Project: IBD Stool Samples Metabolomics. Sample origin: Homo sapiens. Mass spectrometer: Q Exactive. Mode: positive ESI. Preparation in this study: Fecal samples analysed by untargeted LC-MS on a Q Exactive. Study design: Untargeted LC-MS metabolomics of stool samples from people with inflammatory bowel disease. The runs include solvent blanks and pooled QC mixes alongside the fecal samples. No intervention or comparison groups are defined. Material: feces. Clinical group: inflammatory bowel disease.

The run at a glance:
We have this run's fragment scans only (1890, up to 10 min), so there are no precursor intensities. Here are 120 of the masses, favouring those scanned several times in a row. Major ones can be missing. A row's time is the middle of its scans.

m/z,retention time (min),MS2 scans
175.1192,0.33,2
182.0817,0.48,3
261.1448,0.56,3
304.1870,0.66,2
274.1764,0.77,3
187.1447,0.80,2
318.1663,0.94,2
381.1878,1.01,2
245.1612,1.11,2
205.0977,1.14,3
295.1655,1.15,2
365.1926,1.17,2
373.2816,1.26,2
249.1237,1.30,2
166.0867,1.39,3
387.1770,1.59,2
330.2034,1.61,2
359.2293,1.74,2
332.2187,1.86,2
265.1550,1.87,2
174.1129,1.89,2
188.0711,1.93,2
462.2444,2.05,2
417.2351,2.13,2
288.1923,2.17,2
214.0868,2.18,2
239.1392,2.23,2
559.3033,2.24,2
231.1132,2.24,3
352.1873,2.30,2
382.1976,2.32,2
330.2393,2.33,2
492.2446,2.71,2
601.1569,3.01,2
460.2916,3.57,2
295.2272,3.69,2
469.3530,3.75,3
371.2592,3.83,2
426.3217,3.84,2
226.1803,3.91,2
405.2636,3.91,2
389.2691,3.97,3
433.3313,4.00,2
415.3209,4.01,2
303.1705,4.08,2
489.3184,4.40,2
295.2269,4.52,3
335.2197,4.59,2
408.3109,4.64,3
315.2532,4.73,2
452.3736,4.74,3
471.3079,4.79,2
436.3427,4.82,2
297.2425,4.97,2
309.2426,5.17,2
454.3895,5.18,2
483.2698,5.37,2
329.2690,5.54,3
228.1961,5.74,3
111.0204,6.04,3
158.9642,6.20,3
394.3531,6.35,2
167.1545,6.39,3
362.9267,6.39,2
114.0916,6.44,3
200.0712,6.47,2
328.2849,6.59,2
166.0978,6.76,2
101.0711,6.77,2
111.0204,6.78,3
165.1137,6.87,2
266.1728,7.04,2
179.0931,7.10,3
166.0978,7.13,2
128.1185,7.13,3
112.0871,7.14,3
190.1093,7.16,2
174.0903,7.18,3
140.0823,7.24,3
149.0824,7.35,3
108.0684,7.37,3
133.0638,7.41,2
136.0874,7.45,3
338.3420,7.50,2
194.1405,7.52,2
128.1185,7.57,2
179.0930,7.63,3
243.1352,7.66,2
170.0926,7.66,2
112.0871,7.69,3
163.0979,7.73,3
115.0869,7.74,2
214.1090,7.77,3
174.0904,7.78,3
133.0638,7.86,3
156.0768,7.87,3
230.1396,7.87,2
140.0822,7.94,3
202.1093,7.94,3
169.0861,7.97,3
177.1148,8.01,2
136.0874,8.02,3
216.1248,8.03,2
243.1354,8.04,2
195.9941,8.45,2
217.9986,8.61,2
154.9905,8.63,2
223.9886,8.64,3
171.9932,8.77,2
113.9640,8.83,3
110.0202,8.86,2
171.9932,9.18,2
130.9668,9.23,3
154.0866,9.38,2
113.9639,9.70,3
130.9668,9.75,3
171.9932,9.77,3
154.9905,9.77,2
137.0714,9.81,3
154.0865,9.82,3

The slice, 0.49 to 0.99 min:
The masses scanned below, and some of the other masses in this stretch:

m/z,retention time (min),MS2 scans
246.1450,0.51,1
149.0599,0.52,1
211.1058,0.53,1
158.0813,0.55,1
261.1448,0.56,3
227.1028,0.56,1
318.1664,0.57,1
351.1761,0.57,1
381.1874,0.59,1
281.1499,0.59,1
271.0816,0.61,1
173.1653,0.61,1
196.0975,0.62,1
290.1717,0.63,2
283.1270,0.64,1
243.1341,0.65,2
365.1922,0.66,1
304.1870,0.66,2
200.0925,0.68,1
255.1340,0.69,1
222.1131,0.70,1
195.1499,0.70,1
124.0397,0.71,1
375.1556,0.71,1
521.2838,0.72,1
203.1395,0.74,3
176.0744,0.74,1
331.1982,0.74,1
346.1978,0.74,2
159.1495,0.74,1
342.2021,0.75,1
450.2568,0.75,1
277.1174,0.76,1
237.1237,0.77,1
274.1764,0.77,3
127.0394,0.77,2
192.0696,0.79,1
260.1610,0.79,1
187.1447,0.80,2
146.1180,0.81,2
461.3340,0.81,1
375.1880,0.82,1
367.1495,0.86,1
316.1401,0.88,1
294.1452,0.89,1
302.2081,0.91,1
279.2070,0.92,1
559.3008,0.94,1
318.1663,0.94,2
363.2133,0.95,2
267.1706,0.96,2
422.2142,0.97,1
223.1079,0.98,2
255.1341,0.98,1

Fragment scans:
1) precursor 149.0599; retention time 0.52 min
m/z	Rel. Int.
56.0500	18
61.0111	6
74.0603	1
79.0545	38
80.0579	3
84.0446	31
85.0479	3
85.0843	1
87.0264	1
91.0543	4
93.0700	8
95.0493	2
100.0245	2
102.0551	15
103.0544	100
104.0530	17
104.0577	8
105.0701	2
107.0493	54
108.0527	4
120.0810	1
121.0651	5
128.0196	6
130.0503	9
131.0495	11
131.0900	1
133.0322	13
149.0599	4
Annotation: Ion C9H9O2+, likely [M+H]+ of C9H8O2; structure open. Estimated probability 0.99.
Peaks: 149.0599 C9H9O2+ precursor | 131.0495 C9H7O+ (H2O lost) | 121.0651 C8H9O+ (CO lost) | 107.0493 C7H7O+ (C2H2O lost) | 103.0544 C8H7+ (CH2O2 lost) | 93.0700 C7H9+ (C2O2 lost) | 79.0545 C6H7+ (C3H2O2 lost)

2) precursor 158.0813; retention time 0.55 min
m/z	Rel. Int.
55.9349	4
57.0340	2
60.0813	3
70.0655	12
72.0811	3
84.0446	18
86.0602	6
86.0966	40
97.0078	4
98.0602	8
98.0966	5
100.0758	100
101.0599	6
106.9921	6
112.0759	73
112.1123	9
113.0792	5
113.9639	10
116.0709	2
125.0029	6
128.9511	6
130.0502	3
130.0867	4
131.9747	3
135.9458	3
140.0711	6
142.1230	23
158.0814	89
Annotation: Ion C7H12NO3+, likely [M+H]+ of C7H11NO3; structure open. Estimated probability 0.87.
Possible structures for C7H11NO3 [M+H]+ (probability): N-acetylproline, CC(=O)N1CCCC1C(=O)O, p=19% | not listed, p=81%
Peaks: 158.0814 C7H12NO3+ precursor | 140.0711 C7H10NO2+ (H2O lost) | 130.0867 C6H12NO2+ (CO lost) | 112.0759 C6H10NO+ (CH2O2 lost) | 101.0599 C5H9O2+ (C2H3NO lost) | 100.0758 C5H10NO+ (C2H2O2 lost) | 98.0602 C5H8NO+ (C2H4O2 lost) | 86.0966 C5H12N+ (C2O3 lost) | 86.0602 C4H8NO+ (C3H4O2 lost) | 84.0446 C4H6NO+ (C3H6O2 lost) | 70.0655 C4H8N+ (C3H4O3 lost)

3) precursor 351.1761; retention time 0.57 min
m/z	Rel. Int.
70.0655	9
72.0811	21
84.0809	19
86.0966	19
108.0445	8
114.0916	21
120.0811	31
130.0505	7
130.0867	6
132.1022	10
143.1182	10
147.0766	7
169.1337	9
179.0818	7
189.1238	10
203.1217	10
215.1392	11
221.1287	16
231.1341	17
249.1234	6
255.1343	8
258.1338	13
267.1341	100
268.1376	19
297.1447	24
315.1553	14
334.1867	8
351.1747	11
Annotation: Ion C14H27N2O8+, likely [M+H]+ of C14H26N2O8; structure open. This scan alone may not settle the call. Estimated probability 0.80.
Peaks: 351.1747 C14H27N2O8+ precursor | 315.1553 C14H23N2O6+ (2 H2O lost) | 297.1447 C14H21N2O5+ (3 H2O lost) | 267.1341 C13H19N2O4+ | 258.1338 C12H20NO5+ (C2H7NO3 lost) | 255.1343 C12H19N2O4+ | 249.1234 C13H17N2O3+ | 231.1341 C10H19N2O4+ (C4H8O4 lost) | 221.1287 C12H17N2O2+ | 215.1392 C10H19N2O3+ (C4H8O5 lost) | 189.1238 C8H17N2O3+ (C6H10O5 lost) | 179.0818 C9H11N2O2+ | 169.1337 C9H17N2O+ (C5H10O7 lost) | 147.0766 C5H11N2O3+ | 143.1182 C7H15N2O+ | 132.1022 C6H14NO2+ | 130.0867 C6H12NO2+ | 130.0505 C5H8NO3+ | 120.0811 C8H10N+ | 114.0916 C6H12NO+ | 108.0445 C6H6NO+ | 86.0966 C5H12N+ | 84.0809 C5H10N+ | 72.0811 C4H10N+ | 70.0655 C4H8N+

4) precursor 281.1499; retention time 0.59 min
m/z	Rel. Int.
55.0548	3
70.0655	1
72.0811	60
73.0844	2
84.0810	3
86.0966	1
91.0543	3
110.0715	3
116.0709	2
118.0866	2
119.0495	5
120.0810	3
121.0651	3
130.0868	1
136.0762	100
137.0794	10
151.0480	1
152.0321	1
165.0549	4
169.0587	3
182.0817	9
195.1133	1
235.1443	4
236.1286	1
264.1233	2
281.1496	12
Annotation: Ion formula C14H21N2O4+; adduct and structure open. Estimated probability 1.00. Class: Carboxylic acids and derivatives.
Peaks: 281.1496 C14H21N2O4+ precursor | 182.0817 C9H12NO3+ (C5H9NO lost) | 136.0762 C8H10NO+ (C6H11NO3 lost) | 119.0495 C8H7O+ (C6H14N2O3 lost) | 72.0811 C4H10N+

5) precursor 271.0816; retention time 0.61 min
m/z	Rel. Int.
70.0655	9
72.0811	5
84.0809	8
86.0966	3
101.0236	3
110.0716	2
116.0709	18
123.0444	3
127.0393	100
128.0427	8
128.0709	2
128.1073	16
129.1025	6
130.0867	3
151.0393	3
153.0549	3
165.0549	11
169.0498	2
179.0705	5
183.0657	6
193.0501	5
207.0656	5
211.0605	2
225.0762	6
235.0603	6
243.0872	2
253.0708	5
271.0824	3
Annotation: Ion formula C12H15O7+; adduct and structure open. Estimated probability 0.93.
Peaks: 271.0824 C12H15O7+ precursor | 253.0708 C12H13O6+ (H2O lost) | 235.0603 C12H11O5+ (2 H2O lost) | 225.0762 C11H13O5+ (CH2O2 lost) | 207.0656 C11H11O4+ (CH2O2 + H2O lost) | 193.0501 C10H9O4+ (C2H6O3 lost) | 183.0657 C9H11O4+ (C3H4O3 lost) | 179.0705 C10H11O3+ (C2H4O4 lost) | 165.0549 C9H9O3+ (C3H6O4 lost) | 127.0393 C6H7O3+ (C6H8O4 lost)

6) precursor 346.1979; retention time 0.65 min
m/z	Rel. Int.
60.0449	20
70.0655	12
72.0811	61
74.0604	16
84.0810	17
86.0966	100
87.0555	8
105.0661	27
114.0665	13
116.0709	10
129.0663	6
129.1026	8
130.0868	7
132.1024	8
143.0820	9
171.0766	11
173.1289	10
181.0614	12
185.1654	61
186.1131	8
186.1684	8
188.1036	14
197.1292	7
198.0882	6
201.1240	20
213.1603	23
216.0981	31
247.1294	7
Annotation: Ion C15H28N3O6+, likely [M+H]+ of C15H27N3O6; structure open. Estimated probability 0.97.
Possible structures for C15H27N3O6 [M+H]+ (probability): Val-Leu-Asp, CC(C)CC(NC(=O)C(N)C(C)C)C(=O)NC(CC(=O)O)C(=O)O, p=11% | Val-Ile-Asp, CCC(C)C(NC(=O)C(N)C(C)C)C(=O)NC(CC(=O)O)C(=O)O, p=5% | Leu-Val-Asp, CC(C)CC(N)C(=O)NC(C(=O)NC(CC(=O)O)C(=O)O)C(C)C, p=3% | not listed, p=81%
Peaks: 247.1294 C10H19N2O5+ (C5H9NO lost) | 216.0981 C8H14N3O4+ (C7H14O2 lost) | 213.1603 C11H21N2O2+ (C4H7NO4 lost) | 201.1240 C9H17N2O3+ (C6H11NO3 lost) | 198.0882 C8H12N3O3+ (C7H16O3 lost) | 197.1292 C10H17N2O2+ (C5H11NO4 lost) | 188.1036 C7H14N3O3+ (C8H14O3 lost) | 186.1131 C9H16NO3+ (C6H12N2O3 lost) | 185.1654 C10H21N2O+ (C5H7NO5 lost) | 181.0614 C8H9N2O3+ | 173.1289 C8H17N2O2+ (C7H11NO4 lost) | 171.0766 C7H11N2O3+ (C8H17NO3 lost) | 143.0820 C6H11N2O2+ | 132.1024 C6H14NO2+ | 130.0868 C6H12NO2+ | 129.1026 C6H13N2O+ | 129.0663 C5H9N2O2+ | 116.0709 C5H10NO2+ | 114.0665 C4H8N3O+ | 105.0661 C3H9N2O2+ | 87.0555 C3H7N2O+ | 86.0966 C5H12N+ | 84.0810 C5H10N+ | 74.0604 C3H8NO+ | 72.0811 C4H10N+ | 70.0655 C4H8N+ | 60.0449 C2H6NO+

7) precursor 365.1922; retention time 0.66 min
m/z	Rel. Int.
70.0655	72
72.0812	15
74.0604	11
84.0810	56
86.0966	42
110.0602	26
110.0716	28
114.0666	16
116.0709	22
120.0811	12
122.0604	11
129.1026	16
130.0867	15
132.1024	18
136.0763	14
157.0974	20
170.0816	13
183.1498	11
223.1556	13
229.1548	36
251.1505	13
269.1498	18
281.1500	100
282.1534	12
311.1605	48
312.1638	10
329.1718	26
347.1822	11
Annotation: Ion C15H29N2O8+, likely [M+H]+ of C15H28N2O8; structure open. Estimated probability 0.75.
Peaks: 347.1822 C15H27N2O7+ (H2O lost) | 329.1718 C15H25N2O6+ (2 H2O lost) | 311.1605 C15H23N2O5+ (3 H2O lost) | 281.1500 C14H21N2O4+ | 269.1498 C13H21N2O4+ | 229.1548 C11H21N2O3+ (C4H8O5 lost) | 183.1498 C10H19N2O+ (C5H10O7 lost) | 170.0816 C8H12NO3+ (C7H17NO5 lost) | 157.0974 C7H13N2O2+ | 136.0763 C8H10NO+ | 132.1024 C6H14NO2+ | 130.0867 C6H12NO2+ | 129.1026 C6H13N2O+ | 122.0604 C7H8NO+ | 120.0811 C8H10N+ | 116.0709 C5H10NO2+ | 110.0602 C6H8NO+ | 86.0966 C5H12N+ | 84.0810 C5H10N+ | 74.0604 C3H8NO+ | 72.0812 C4H10N+ | 70.0655 C4H8N+

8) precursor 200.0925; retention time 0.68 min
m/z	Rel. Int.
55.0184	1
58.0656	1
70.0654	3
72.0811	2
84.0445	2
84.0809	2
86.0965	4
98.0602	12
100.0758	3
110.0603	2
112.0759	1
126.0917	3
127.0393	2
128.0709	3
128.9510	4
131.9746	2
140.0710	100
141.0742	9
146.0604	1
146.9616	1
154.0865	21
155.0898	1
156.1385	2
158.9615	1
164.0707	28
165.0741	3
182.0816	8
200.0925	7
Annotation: Ion formula C9H14NO4+; adduct and structure open. Estimated probability 0.95.
Peaks: 200.0925 C9H14NO4+ precursor | 182.0816 C9H12NO3+ (H2O lost) | 164.0707 C9H10NO2+ (2 H2O lost) | 154.0865 C8H12NO2+ (CH2O2 lost) | 140.0710 C7H10NO2+ (C2H4O2 lost) | 98.0602 C5H8NO+ (C4H6O3 lost) | 86.0965 C5H12N+ (C4H2O4 lost)

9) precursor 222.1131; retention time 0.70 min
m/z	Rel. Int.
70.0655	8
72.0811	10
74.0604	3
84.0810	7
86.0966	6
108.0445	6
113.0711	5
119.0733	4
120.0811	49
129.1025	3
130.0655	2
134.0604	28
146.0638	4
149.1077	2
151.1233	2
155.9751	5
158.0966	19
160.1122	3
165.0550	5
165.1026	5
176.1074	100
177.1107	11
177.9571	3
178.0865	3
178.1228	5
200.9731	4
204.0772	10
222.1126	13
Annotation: Ion C12H16NO3+, likely [M+H]+ of C12H15NO3; structure open. Estimated probability 0.93.
Possible structures for C12H15NO3 [M+H]+ (probability): 3-phenyl-2-(propanoylamino)propanoic acid, CCC(=O)NC(Cc1ccccc1)C(=O)O, p=7% | 2-(2-oxopropylamino)-3-phenylpropanoic acid, CC(=O)CNC(Cc1ccccc1)C(=O)O, p=4% | not listed, p=89%
Peaks: 222.1126 C12H16NO3+ precursor | 178.1228 C11H16NO+ (CO2 lost) | 176.1074 C11H14NO+ (CH2O2 lost) | 165.0550 C9H9O3+ (C3H7N lost) | 158.0966 C11H12N+ (CH2O2 + H2O lost) | 134.0604 C8H8NO+ (C4H8O2 lost) | 120.0811 C8H10N+ (C4H6O3 lost) | 108.0445 C6H6NO+ (C6H10O2 lost) | 86.0966 C5H12N+ (C7H4O3 lost) | 84.0810 C5H10N+ (C7H6O3 lost) | 72.0811 C4H10N+ (C8H6O3 lost) | 70.0655 C4H8N+ (C8H8O3 lost)

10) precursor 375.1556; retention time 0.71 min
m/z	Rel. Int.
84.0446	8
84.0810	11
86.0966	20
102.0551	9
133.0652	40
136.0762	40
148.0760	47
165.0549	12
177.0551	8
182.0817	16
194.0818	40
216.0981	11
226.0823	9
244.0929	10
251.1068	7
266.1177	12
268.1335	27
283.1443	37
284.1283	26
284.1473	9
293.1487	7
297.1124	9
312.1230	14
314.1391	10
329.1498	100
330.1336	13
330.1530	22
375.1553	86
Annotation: Ion C19H23N2O6+, likely [M+H]+ of C19H22N2O6; structure open. Estimated probability 0.76.
Possible structures for C19H22N2O6 [M+H]+ (probability): 3,3'-Mebis(tyr), NC(Cc1ccc(O)c(Cc2cc(CC(N)C(=O)O)ccc2O)c1)C(=O)O, p=14% | O=C(O)C(Cc1ccc(O)cc1)NCNC(Cc1ccc(O)cc1)C(=O)O, p=10% | NC(Cc1ccc(O)c(CNC(Cc2ccc(O)cc2)C(=O)O)c1)C(=O)O, p=5% | not listed, p=71%
Peaks: 375.1553 C19H23N2O6+ precursor | 330.1336 C18H20NO5+ (CH3NO lost) | 329.1498 C18H21N2O4+ (CH2O2 lost) | 314.1391 C18H20NO4+ (CH3NO2 lost) | 312.1230 C18H18NO4+ (CH5NO2 lost) | 297.1124 C18H17O4+ (CH6N2O2 lost) | 284.1283 C17H18NO3+ (C2H5NO3 lost) | 283.1443 C17H19N2O2+ (C2H4O4 lost) | 268.1335 C17H18NO2+ (C2H5NO4 lost) | 266.1177 C17H16NO2+ (C2H7NO4 lost) | 251.1068 C17H15O2+ (C2H8N2O4 lost) | 194.0818 C10H12NO3+ (C9H11NO3 lost) | 182.0817 C9H12NO3+ (C10H11NO3 lost) | 177.0551 C10H9O3+ (C9H14N2O3 lost) | 165.0549 C9H9O3+ | 148.0760 C9H10NO+ | 136.0762 C8H10NO+ | 133.0652 C9H9O+ | 102.0551 C4H8NO2+ | 86.0966 C5H12N+ | 84.0810 C5H10N+ | 84.0446 C4H6NO+

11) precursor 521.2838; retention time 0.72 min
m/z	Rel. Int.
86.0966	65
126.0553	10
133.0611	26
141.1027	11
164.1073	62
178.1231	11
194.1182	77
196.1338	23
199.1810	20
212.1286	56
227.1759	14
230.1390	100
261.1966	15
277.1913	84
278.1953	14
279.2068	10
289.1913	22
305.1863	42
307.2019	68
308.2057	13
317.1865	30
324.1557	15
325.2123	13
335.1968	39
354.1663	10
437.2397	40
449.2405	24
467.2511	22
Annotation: Ion C22H41N4O10+, likely [M+H]+ of C22H40N4O10; structure open. Estimated probability 0.91.
Peaks: 467.2511 C22H35N4O7+ (3 H2O lost) | 325.2123 C17H29N2O4+ (C5H12N2O6 lost) | 307.2019 C17H27N2O3+ | 279.2068 C16H27N2O2+ | 277.1913 C16H25N2O2+ | 261.1966 C16H25N2O+ | 230.1390 C11H20NO4+ | 227.1759 C12H23N2O2+ | 212.1286 C11H18NO3+ | 199.1810 C11H23N2O+ | 196.1338 C11H18NO2+ | 194.1182 C11H16NO2+ | 178.1231 C11H16NO+ | 164.1073 C10H14NO+ | 141.1027 C7H13N2O+ | 133.0611 C4H9N2O3+ | 126.0553 C6H8NO2+ | 86.0966 C5H12N+

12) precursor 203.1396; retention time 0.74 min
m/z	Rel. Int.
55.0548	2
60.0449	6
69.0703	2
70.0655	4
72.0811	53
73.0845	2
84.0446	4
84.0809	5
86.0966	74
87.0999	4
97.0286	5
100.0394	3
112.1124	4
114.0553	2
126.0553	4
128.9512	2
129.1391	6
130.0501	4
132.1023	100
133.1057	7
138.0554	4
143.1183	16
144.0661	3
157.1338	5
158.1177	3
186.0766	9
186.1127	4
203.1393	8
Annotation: Ion C9H19N2O3+, likely [M+H]+ of C9H18N2O3; structure open. Estimated probability 0.94.
Peaks: 203.1393 C9H19N2O3+ precursor | 157.1338 C8H17N2O+ (CH2O2 lost) | 143.1183 C7H15N2O+ (C2H4O2 lost) | 132.1023 C6H14NO2+ (C3H5NO lost) | 129.1391 C7H17N2+ (C2H2O3 lost) | 126.0553 C6H8NO2+ | 112.1124 C7H14N+ (C2H5NO3 lost) | 97.0286 C5H5O2+ | 86.0966 C5H12N+ (C4H7NO3 lost) | 84.0809 C5H10N+ (C4H9NO3 lost) | 84.0446 C4H6NO+ (C5H13NO2 lost) | 72.0811 C4H10N+ (C5H9NO3 lost) | 60.0449 C2H6NO+ (C7H13NO2 lost)

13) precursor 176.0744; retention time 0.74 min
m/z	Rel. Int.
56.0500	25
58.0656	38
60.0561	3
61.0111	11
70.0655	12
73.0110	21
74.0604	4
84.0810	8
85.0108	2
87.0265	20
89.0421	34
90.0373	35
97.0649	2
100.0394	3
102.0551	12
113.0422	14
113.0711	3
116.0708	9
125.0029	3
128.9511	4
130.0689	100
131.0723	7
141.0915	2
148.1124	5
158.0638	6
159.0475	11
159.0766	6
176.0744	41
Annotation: Ion C7H14NO2S+, likely [M+H]+ of C7H13NO2S; structure open. Estimated probability 0.77.
Possible structures for C7H13NO2S [M+H]+ (probability): 2,2-dimethyl-1,3-thiazinane-4-carboxylic acid, CC1(C)NC(C(=O)O)CCS1, p=46% | 2-ethyl-1,3-thiazinane-4-carboxylic acid, CCC1NC(C(=O)O)CCS1, p=11% | not listed, p=43%
Peaks: 176.0744 C7H14NO2S+ precursor | 159.0475 C7H11O2S+ (NH3 lost) | 158.0638 C7H12NOS+ (H2O lost) | 130.0689 C6H12NS+ (CH2O2 lost) | 116.0708 C5H10NO2+ (C2H4S lost) | 113.0422 C6H9S+ (CH5NO2 lost) | 102.0551 C4H8NO2+ (C3H6S lost) | 90.0373 C3H8NS+ (C4H6O2 lost) | 89.0421 C4H9S+ (C3H5NO2 lost) | 87.0265 C4H7S+ (C3H7NO2 lost) | 84.0810 C5H10N+ (C2H4O2S lost) | 74.0604 C3H8NO+ (C4H6OS lost) | 73.0110 C3H5S+ (C4H9NO2 lost) | 70.0655 C4H8N+ (C3H6O2S lost) | 61.0111 C2H5S+ (C5H9NO2 lost) | 58.0656 C3H8N+ (C4H6O2S lost) | 56.0500 C3H6N+ (C4H8O2S lost)

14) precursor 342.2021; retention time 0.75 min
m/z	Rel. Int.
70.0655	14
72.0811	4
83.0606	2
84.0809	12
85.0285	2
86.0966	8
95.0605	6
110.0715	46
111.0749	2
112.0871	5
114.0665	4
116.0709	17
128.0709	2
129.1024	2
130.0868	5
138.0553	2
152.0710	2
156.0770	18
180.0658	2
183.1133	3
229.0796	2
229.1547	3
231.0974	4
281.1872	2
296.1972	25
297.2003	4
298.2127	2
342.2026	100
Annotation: Best ion formula, uncertain: C16H28N3O5+. This ion alone may not settle the call. Estimated probability 0.75.
Peaks: 342.2026 C16H28N3O5+ precursor | 298.2127 C15H28N3O3+ (CO2 lost) | 296.1972 C15H26N3O3+ (CH2O2 lost) | 231.0974 C9H15N2O5+ (C7H13N lost) | 229.1547 C11H21N2O3+ (C5H7NO2 lost) | 183.1133 C9H15N2O2+ (C7H13NO3 lost) | 180.0658 C9H10NO3+ (C7H18N2O2 lost) | 156.0770 C6H10N3O2+ (C10H18O3 lost) | 130.0868 C6H12NO2+ | 129.1024 C6H13N2O+ | 116.0709 C5H10NO2+ | 114.0665 C4H8N3O+ | 112.0871 C5H10N3+ | 110.0715 C5H8N3+ | 95.0605 C5H7N2+ | 86.0966 C5H12N+ | 84.0809 C5H10N+ | 83.0606 C4H7N2+ | 72.0811 C4H10N+ | 70.0655 C4H8N+

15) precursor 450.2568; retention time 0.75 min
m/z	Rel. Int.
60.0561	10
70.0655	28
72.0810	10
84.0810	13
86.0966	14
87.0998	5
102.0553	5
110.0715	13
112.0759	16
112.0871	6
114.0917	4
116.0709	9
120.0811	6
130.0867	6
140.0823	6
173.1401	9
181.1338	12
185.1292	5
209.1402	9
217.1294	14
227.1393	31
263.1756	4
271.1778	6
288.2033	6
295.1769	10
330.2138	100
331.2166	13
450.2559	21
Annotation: Best ion formula, uncertain: C18H36N5O8+. Estimated probability 0.52.
Peaks: 450.2559 C18H36N5O8+ precursor | 330.2138 C14H28N5O4+ (C4H8O4 lost) | 288.2033 C12H26N5O3+ (C6H10O5 lost) | 271.1778 C12H23N4O3+ (C6H13NO5 lost) | 263.1756 C15H23N2O2+ | 227.1393 C11H19N2O3+ | 217.1294 C8H17N4O3+ | 209.1402 C10H17N4O+ | 185.1292 C9H17N2O2+ | 181.1338 C10H17N2O+ | 173.1401 C7H17N4O+ | 140.0823 C6H10N3O+ | 130.0867 C6H12NO2+ | 120.0811 C8H10N+ | 116.0709 C5H10NO2+ | 114.0917 C6H12NO+ | 112.0871 C5H10N3+ | 112.0759 C6H10NO+ | 110.0715 C5H8N3+ | 102.0553 C4H8NO2+ | 86.0966 C5H12N+ | 84.0810 C5H10N+ | 72.0810 C4H10N+ | 70.0655 C4H8N+

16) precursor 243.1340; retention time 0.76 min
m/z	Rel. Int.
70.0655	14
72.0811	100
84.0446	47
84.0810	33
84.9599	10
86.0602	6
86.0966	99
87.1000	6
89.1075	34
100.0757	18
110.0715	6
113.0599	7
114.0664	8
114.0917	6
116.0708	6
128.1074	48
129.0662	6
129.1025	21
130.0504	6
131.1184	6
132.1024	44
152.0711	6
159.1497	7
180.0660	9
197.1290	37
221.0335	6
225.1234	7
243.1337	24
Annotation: Ion formula C11H19N2O4+; adduct and structure open. Estimated probability 0.99. Class: Carboxylic acids and derivatives.
Peaks: 243.1337 C11H19N2O4+ precursor | 225.1234 C11H17N2O3+ (H2O lost) | 197.1290 C10H17N2O2+ (CH2O2 lost) | 180.0660 C9H10NO3+ | 159.1497 C8H19N2O+ (C3O3 lost) | 152.0711 C8H10NO2+ (C3H9NO2 lost) | 132.1024 C6H14NO2+ (C5H5NO2 lost) | 131.1184 C6H15N2O+ (C5H4O3 lost) | 130.0504 C5H8NO3+ (C6H11NO lost) | 129.1025 C6H13N2O+ (C5H6O3 lost) | 129.0662 C5H9N2O2+ (C6H10O2 lost) | 128.1074 C7H14NO+ (C4H5NO3 lost) | 116.0708 C5H10NO2+ (C6H9NO2 lost) | 114.0917 C6H12NO+ (C5H7NO3 lost) | 113.0599 C6H9O2+ (C5H10N2O2 lost) | 100.0757 C5H10NO+ (C6H9NO3 lost) | 89.1075 C4H13N2+ (C7H6O4 lost) | 86.0966 C5H12N+ (C6H7NO4 lost) | 86.0602 C4H8NO+ (C7H11NO3 lost) | 84.0810 C5H10N+ (C6H9NO4 lost) | 84.0446 C4H6NO+ (C7H13NO3 lost) | 72.0811 C4H10N+ (C7H9NO4 lost) | 70.0655 C4H8N+ (C7H11NO4 lost)

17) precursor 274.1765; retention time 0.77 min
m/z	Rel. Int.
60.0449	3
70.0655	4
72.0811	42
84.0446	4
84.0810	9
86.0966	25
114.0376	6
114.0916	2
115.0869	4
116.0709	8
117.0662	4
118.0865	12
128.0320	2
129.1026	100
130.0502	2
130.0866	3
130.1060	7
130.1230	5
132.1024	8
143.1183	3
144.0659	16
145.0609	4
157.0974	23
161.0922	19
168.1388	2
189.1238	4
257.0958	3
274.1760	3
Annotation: Ion C12H24N3O4+, likely [M+H]+ of C12H23N3O4; structure open. Estimated probability 0.94.
Possible structures for C12H23N3O4 [M+H]+ (probability): Gly-Val-Val, CC(C)C(NC(=O)C(NC(=O)CN)C(C)C)C(=O)O, p=45% | Val-Gly-Val, CC(C)C(N)C(=O)NCC(=O)NC(C(=O)O)C(C)C, p=5% | not listed, p=50%
Peaks: 274.1760 C12H24N3O4+ precursor | 161.0922 C6H13N2O3+ (C6H11NO lost) | 157.0974 C7H13N2O2+ (C5H11NO2 lost) | 145.0609 C5H9N2O3+ (C7H15NO lost) | 144.0659 C6H10NO3+ (C6H14N2O lost) | 132.1024 C6H14NO2+ (C6H10N2O2 lost) | 130.1230 C7H16NO+ (C5H8N2O3 lost) | 129.1026 C6H13N2O+ (C6H11NO3 lost) | 118.0865 C5H12NO2+ (C7H12N2O2 lost) | 116.0709 C5H10NO2+ (C7H14N2O2 lost) | 115.0869 C5H11N2O+ (C7H13NO3 lost) | 86.0966 C5H12N+ (C7H12N2O4 lost) | 84.0810 C5H10N+ (C7H14N2O4 lost) | 72.0811 C4H10N+ | 70.0655 C4H8N+

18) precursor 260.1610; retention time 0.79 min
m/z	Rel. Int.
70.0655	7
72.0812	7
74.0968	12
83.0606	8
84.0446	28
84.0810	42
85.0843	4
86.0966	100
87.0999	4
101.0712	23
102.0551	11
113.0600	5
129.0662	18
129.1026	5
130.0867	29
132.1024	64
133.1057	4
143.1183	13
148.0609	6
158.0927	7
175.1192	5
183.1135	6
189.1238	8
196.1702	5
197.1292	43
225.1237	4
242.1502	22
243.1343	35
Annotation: Ion C11H22N3O4+, likely [M+H]+ of C11H21N3O4; structure open. Estimated probability 0.94.
Peaks: 243.1343 C11H19N2O4+ (NH3 lost) | 242.1502 C11H20N3O3+ (H2O lost) | 225.1237 C11H17N2O3+ (H2O + NH3 lost) | 197.1292 C10H17N2O2+ (CH5NO2 lost) | 189.1238 C8H17N2O3+ (C3H5NO lost) | 183.1135 C9H15N2O2+ (C2H7NO2 lost) | 158.0927 C6H12N3O2+ (C5H10O2 lost) | 148.0609 C5H10NO4+ (C6H12N2 lost) | 143.1183 C7H15N2O+ (C4H7NO3 lost) | 132.1024 C6H14NO2+ (C5H8N2O2 lost) | 130.0867 C6H12NO2+ (C5H10N2O2 lost) | 129.1026 C6H13N2O+ (C5H9NO3 lost) | 129.0662 C5H9N2O2+ (C6H13NO2 lost) | 113.0600 C6H9O2+ (C5H13N3O2 lost) | 102.0551 C4H8NO2+ (C7H14N2O2 lost) | 101.0712 C4H9N2O+ (C7H13NO3 lost) | 86.0966 C5H12N+ (C6H10N2O4 lost) | 84.0810 C5H10N+ (C6H12N2O4 lost) | 84.0446 C4H6NO+ (C7H16N2O3 lost) | 83.0606 C4H7N2+ (C7H15NO4 lost) | 74.0968 C4H12N+ (C7H10N2O4 lost) | 72.0812 C4H10N+ (C7H12N2O4 lost) | 70.0655 C4H8N+ (C7H14N2O4 lost)

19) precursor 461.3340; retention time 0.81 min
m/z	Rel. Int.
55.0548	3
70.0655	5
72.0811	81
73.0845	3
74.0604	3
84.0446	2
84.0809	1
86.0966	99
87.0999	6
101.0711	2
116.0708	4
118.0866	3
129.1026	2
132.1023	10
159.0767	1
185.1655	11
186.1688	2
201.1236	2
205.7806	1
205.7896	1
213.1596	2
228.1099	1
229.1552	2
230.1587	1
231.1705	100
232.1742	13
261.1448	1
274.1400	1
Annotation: Ion formula C22H45N4O6+; adduct and structure open. Estimated probability 0.98.
Peaks: 231.1705 C11H23N2O3+ | 185.1655 C10H21N2O+ | 132.1023 C6H14NO2+ | 86.0966 C5H12N+ | 72.0811 C4H10N+ | 70.0655 C4H8N+

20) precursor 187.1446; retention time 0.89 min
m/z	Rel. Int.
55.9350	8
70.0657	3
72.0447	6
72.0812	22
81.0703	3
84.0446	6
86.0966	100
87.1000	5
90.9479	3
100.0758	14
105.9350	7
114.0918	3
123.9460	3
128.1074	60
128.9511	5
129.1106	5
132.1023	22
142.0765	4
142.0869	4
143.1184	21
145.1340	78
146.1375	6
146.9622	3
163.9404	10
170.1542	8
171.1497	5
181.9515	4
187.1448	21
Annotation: Formula C9H18N2O2, ion [M+H]+. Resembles N-(5-acetamidopentyl)acetamide (CC(=O)NCCCCCNC(C)=O) but not peak for peak; possibly an isomer.
Peaks: 187.1448 C9H19N2O2+ precursor | 145.1340 C7H17N2O+ (C2H2O lost) | 128.1074 C7H14NO+ (C2H5NO lost) | 114.0918 C6H12NO+ (C3H7NO lost) | 86.0966 C5H12N+ (C4H7NO2 lost) | 72.0447 C3H6NO+ (C6H13NO lost)

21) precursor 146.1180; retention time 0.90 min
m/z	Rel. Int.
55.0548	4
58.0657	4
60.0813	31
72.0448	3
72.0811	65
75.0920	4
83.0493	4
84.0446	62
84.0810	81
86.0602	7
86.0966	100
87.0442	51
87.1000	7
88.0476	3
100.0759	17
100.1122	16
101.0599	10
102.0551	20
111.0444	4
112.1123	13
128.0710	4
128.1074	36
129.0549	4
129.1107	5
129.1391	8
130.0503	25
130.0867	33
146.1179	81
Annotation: Ion formula C7H16NO2+; adduct and structure open. Estimated probability 1.00.
Peaks: 146.1179 C7H16NO2+ precursor | 130.0867 C6H12NO2+ (CH4 lost) | 128.1074 C7H14NO+ (H2O lost) | 102.0551 C4H8NO2+ (C3H8 lost) | 101.0599 C5H9O2+ (C2H7N lost) | 100.1122 C6H14N+ (CH2O2 lost) | 100.0759 C5H10NO+ (C2H6O lost) | 87.0442 C4H7O2+ (C3H9N lost) | 86.0966 C5H12N+ (C2H4O2 lost) | 86.0602 C4H8NO+ (C3H8O lost) | 84.0810 C5H10N+ (C2H6O2 lost) | 84.0446 C4H6NO+ | 83.0493 C5H7O+ | 72.0811 C4H10N+ (C3H6O2 lost) | 60.0813 C3H10N+ (C4H6O2 lost) | 58.0657 C3H8N+ (C4H8O2 lost)

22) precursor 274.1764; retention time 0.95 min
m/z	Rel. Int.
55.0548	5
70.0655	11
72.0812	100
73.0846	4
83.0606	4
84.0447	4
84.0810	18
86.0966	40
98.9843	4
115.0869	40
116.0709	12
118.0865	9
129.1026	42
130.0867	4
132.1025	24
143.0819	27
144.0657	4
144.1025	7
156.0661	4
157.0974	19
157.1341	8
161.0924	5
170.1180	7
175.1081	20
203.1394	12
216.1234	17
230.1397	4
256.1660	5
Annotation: Ion C12H24N3O4+, likely [M+H]+ of C12H23N3O4; structure open. Estimated probability 0.97.
Peaks: 256.1660 C12H22N3O3+ (H2O lost) | 230.1397 C11H20NO4+ (CH4N2 lost) | 216.1234 C10H18NO4+ (C2H6N2 lost) | 203.1394 C9H19N2O3+ (C3H5NO lost) | 175.1081 C7H15N2O3+ (C5H9NO lost) | 170.1180 C9H16NO2+ (C3H8N2O2 lost) | 161.0924 C6H13N2O3+ (C6H11NO lost) | 157.1341 C8H17N2O+ (C4H7NO3 lost) | 157.0974 C7H13N2O2+ (C5H11NO2 lost) | 156.0661 C7H10NO3+ (C5H14N2O lost) | 144.1025 C7H14NO2+ (C5H10N2O2 lost) | 143.0819 C6H11N2O2+ (C6H13NO2 lost) | 132.1025 C6H14NO2+ (C6H10N2O2 lost) | 130.0867 C6H12NO2+ (C6H12N2O2 lost) | 129.1026 C6H13N2O+ (C6H11NO3 lost) | 118.0865 C5H12NO2+ (C7H12N2O2 lost) | 116.0709 C5H10NO2+ (C7H14N2O2 lost) | 115.0869 C5H11N2O+ (C7H13NO3 lost) | 86.0966 C5H12N+ (C7H12N2O4 lost) | 84.0810 C5H10N+ (C7H14N2O4 lost) | 84.0447 C4H6NO+ (C8H18N2O3 lost) | 72.0812 C4H10N+ | 70.0655 C4H8N+ | 55.0548 C4H7+

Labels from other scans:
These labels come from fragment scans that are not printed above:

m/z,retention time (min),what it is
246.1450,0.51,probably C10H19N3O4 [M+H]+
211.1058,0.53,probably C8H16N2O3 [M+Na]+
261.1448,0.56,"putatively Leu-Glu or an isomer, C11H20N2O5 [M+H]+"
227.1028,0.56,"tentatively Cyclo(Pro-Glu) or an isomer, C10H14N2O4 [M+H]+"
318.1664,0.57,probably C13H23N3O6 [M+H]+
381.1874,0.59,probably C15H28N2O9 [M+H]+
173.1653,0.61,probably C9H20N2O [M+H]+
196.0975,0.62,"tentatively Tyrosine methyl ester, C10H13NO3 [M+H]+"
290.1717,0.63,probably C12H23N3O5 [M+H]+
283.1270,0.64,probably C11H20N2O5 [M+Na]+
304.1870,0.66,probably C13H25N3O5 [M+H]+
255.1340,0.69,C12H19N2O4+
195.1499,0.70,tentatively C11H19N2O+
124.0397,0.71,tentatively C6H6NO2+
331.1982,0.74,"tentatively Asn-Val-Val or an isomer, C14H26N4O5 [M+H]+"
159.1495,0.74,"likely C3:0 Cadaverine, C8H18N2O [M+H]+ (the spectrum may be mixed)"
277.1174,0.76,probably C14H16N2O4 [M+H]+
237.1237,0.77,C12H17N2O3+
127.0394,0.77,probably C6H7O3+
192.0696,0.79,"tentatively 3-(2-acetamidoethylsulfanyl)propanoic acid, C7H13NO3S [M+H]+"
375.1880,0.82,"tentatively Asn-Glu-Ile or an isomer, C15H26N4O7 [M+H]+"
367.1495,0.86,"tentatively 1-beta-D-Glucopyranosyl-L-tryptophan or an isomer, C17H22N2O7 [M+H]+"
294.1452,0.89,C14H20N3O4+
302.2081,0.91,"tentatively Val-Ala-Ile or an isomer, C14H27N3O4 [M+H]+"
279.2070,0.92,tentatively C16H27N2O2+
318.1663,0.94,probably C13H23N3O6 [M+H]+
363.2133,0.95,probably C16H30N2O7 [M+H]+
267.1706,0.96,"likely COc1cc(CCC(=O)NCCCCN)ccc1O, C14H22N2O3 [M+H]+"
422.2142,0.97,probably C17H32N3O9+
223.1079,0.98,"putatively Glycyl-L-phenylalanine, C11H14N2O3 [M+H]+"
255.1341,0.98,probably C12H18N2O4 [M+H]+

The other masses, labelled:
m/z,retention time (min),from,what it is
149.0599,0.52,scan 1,probably C9H8O2 [M+H]+
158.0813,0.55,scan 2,probably C7H11NO3 [M+H]+
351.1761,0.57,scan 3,probably C14H26N2O8 [M+H]+
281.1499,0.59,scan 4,C14H21N2O4+
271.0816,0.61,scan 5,C12H15O7+
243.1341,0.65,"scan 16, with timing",probably [M+H-H2O]+ of the molecule that gives 283.1270 (C11H20N2O5)
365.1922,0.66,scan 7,probably C15H28N2O8 [M+H]+
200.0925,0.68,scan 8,C9H14NO4+
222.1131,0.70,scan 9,probably C12H15NO3 [M+H]+
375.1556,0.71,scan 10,probably C19H22N2O6 [M+H]+
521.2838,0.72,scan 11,probably C22H40N4O10 [M+H]+
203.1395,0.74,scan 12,probably C9H18N2O3 [M+H]+
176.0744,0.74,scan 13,probably C7H13NO2S [M+H]+
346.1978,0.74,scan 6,probably C15H27N3O6 [M+H]+
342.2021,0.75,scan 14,tentatively C16H28N3O5+
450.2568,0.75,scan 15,tentatively C18H36N5O8+
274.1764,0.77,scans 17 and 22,probably C12H23N3O4 [M+H]+
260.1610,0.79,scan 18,probably C11H21N3O4 [M+H]+
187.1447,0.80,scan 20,"tentatively N-(5-acetamidopentyl)acetamide or an isomer, C9H18N2O2 [M+H]+"
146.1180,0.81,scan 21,C7H16NO2+
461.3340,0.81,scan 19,C22H45N4O6+
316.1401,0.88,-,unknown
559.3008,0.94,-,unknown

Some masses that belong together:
- At 0.64 min, 2 masses probably come from one molecule, C11H20N2O5: 283.1270 [M+Na]+ and 243.1341 [M+H-H2O]+.